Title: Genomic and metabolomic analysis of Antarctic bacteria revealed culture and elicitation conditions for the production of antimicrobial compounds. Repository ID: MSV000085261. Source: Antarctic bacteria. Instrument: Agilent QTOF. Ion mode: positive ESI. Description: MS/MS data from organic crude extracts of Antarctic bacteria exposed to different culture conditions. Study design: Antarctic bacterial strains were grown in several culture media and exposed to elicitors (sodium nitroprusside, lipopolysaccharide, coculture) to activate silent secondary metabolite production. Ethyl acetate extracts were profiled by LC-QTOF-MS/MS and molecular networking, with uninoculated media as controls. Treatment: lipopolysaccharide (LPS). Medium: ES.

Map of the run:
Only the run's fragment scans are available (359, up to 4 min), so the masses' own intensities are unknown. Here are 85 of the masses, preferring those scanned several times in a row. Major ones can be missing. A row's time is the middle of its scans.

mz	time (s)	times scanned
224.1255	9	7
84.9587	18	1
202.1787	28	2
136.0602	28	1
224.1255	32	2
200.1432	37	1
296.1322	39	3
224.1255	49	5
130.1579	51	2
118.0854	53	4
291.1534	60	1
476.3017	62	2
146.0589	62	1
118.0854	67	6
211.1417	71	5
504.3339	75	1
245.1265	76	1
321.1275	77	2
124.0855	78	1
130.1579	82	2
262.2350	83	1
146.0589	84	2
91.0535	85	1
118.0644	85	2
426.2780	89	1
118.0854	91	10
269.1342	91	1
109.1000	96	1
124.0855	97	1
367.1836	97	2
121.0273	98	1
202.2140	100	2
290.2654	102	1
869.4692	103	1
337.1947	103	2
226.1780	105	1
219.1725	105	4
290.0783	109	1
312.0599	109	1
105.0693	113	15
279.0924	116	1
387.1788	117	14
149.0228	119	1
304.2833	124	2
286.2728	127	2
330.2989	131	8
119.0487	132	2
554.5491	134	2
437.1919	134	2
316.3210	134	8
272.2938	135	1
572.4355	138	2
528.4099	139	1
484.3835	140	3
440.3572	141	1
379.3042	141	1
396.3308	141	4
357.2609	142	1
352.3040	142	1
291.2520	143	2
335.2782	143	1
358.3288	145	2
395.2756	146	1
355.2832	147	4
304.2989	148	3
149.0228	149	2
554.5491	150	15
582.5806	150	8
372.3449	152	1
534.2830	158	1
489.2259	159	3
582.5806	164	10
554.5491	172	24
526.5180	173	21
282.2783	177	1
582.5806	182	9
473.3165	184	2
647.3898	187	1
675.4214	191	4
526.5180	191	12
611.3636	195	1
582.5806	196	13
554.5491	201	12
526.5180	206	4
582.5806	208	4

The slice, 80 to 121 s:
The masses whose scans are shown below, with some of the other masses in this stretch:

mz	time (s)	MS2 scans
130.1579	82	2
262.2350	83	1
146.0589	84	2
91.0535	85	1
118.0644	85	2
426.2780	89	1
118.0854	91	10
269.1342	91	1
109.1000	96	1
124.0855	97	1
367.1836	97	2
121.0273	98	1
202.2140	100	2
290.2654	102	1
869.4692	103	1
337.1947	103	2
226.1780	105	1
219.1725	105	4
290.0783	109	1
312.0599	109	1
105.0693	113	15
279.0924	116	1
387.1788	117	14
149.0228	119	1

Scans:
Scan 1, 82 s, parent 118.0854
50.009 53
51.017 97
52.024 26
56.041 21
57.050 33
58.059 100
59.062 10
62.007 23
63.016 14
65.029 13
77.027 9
The ion is C5H12NO2+. A better scan would help confirm this. Some main peaks are unassigned, so the spectrum may be mixed.

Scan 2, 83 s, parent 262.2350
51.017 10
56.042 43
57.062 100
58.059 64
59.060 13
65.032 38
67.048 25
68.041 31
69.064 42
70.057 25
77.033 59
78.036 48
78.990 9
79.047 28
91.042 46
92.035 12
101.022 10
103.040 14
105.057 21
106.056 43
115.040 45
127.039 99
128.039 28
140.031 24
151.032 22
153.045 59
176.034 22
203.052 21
Tentative composition C14H32NO3+. A better scan would help confirm this. Some main peaks are unassigned, so the spectrum may be mixed.

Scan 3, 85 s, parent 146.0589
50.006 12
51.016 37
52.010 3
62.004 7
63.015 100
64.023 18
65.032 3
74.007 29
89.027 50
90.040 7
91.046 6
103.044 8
The ion is C9H8NO+. Some main peaks are unassigned, so the spectrum may be mixed.

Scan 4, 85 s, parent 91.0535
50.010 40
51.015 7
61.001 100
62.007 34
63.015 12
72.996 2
The ion is C7H7+. A better scan would help confirm this. Some main peaks are unassigned, so the spectrum may be mixed.

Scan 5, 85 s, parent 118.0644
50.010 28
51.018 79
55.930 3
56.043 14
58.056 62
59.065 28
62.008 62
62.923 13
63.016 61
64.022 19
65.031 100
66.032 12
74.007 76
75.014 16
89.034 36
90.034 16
Neutral losses: C2H4 to 90.034. Tentative composition C8H8N+. Some main peaks are unassigned, so the spectrum may be mixed.

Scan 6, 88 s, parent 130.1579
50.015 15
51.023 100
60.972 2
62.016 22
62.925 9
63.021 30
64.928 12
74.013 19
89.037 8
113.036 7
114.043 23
Tentative composition C8H20N+. A better scan would help confirm this.

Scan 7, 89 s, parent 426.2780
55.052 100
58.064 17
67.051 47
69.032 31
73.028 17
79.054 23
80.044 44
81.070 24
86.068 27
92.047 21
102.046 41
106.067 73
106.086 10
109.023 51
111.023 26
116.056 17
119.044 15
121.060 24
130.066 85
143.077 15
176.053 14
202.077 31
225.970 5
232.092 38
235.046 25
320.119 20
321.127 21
Fragments with one fitting formula: 130.066 C9H8N+, 81.070 C6H9+, 79.054 C6H7+, 73.028 C3H5O2+, 58.064 C3H8N+. Possible markers: 130.066 (indole methylene).

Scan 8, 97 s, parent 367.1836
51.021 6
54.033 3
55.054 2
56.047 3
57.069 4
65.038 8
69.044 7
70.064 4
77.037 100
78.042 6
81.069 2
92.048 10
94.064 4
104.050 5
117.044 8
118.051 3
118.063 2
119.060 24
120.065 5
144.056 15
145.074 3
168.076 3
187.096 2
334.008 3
Fragments with one fitting formula: 69.044 C3H5N2+. Candidate ion formulas, none certain: C18H27N2O6+, score 0.09.

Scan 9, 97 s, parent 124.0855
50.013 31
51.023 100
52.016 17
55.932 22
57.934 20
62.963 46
Reads as inorganic or metal-containing ion. A better scan would help confirm this. Estimated probability 0.73.

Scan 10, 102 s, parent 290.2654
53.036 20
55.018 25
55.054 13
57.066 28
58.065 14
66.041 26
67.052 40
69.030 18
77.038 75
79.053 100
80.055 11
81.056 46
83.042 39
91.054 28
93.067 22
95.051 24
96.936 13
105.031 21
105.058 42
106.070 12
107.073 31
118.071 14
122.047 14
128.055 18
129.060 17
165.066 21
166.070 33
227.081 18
Tentative composition C16H36NO3+. A better scan would help confirm this. Some main peaks are unassigned, so the spectrum may be mixed.

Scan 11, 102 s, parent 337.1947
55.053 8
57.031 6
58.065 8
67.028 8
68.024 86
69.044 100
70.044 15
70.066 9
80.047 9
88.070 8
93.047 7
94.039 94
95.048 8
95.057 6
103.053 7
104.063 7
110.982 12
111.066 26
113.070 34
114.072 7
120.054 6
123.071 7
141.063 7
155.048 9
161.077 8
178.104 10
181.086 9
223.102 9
Tentatively C1CN(c2nc(N3CCOCC3)nc(N3CCOCC3)n2)CCO1 (C15H24N6O3, [M+H]+). A better scan would help confirm this. Estimated probability 0.63.
Candidates for C15H24N6O3 [M+H]+, with the chance of each: C1CN(c2nc(N3CCOCC3)nc(N3CCOCC3)n2)CCO1 63%; something else 37%

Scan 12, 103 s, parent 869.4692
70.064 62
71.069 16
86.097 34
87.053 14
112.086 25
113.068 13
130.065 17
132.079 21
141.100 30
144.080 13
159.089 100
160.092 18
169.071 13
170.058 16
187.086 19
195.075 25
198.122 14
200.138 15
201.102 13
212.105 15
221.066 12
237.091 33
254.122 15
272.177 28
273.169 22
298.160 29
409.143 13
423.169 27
Fragments with one fitting formula: 130.065 C9H8N+, 86.097 C5H12N+, 70.064 C4H8N+. Possible markers: 130.065 (indole methylene), 86.097 (leucine or isoleucine immonium), 70.064 (proline immonium).

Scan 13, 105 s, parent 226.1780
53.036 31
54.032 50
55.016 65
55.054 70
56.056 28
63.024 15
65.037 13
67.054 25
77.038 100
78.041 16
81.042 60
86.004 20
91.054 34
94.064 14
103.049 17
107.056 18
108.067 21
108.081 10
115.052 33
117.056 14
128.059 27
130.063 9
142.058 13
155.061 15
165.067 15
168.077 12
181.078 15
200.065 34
Fragments with one fitting formula: 55.054 C4H7+.

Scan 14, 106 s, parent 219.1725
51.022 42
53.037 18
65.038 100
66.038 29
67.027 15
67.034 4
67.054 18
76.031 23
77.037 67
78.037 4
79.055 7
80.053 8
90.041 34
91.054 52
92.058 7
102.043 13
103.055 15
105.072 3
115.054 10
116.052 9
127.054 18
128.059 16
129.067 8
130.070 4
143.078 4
Assigned product ions: 91.054 C7H7+, 77.037 C6H5+, 65.038 C5H5+. The ion is C15H23O+. Estimated probability 0.99.

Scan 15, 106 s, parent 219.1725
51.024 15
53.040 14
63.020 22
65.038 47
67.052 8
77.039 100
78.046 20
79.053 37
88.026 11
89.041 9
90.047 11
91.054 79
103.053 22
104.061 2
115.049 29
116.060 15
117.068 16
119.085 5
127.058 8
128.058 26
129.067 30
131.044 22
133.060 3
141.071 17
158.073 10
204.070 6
The ion is C15H23O+. Estimated probability 0.99.

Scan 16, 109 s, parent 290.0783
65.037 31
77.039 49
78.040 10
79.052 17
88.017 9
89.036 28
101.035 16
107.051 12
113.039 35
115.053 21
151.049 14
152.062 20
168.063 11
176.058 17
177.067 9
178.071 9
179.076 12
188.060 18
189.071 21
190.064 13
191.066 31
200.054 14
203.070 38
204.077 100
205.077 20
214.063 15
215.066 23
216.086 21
Neutral losses: C3H2O3 to 204.077. Tentative composition C18H12NO3+.

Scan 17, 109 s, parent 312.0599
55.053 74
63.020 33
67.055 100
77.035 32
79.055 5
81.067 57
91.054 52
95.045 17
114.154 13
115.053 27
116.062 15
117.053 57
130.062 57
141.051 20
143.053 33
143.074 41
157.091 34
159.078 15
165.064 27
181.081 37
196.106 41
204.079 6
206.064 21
Tentative composition C18H11NNaO3+. This ion alone may not settle the call.

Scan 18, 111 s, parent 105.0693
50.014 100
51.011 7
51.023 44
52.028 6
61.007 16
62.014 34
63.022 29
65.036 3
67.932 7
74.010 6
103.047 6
Peaks explained: 63.022 C5H3+, 51.023 C4H3+. The ion is C8H9+. Estimated probability 1.00.

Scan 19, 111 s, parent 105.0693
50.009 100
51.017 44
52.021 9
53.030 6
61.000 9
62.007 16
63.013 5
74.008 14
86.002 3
The ion is C8H9+. Some main peaks are unassigned, so the spectrum may be mixed.

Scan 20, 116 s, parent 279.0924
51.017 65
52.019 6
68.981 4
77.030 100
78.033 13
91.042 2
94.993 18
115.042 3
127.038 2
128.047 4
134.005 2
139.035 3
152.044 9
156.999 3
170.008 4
Tentative composition C18H16OP+. A better scan would help confirm this. Some main peaks are unassigned, so the spectrum may be mixed.

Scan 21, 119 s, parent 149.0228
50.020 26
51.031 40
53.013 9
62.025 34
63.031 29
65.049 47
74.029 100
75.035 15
Tentative composition C8H5O3+. A better scan would help confirm this. Some main peaks are unassigned, so the spectrum may be mixed.

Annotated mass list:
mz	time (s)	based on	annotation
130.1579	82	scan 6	tentatively C8H20N+
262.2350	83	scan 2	tentatively C14H32NO3+ (the spectrum may be mixed)
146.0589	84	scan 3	probably C9H8NO+ (the spectrum may be mixed)
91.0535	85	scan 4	probably C7H7+ (the spectrum may be mixed)
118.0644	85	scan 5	tentatively C8H8N+ (the spectrum may be mixed)
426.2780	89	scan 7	no label
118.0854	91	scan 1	probably C5H12NO2+ (the spectrum may be mixed)
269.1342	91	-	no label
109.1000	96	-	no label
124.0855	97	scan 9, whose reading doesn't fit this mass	no label
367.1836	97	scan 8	no label
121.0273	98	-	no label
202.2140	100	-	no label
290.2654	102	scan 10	tentatively C16H36NO3+ (the spectrum may be mixed)
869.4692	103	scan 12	no label
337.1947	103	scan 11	tentatively C1CN(c2nc(N3CCOCC3)nc(N3CCOCC3)n2)CCO1, C15H24N6O3 [M+H]+, usually a lab contaminant
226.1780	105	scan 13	no label
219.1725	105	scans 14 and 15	C15H23O+
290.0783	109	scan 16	tentatively C18H12NO3+
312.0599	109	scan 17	tentatively C18H11NNaO3+
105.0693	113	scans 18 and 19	C8H9+
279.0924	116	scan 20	tentatively C18H16OP+ (the spectrum may be mixed)
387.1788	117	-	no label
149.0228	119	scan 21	tentatively C8H5O3+ (the spectrum may be mixed)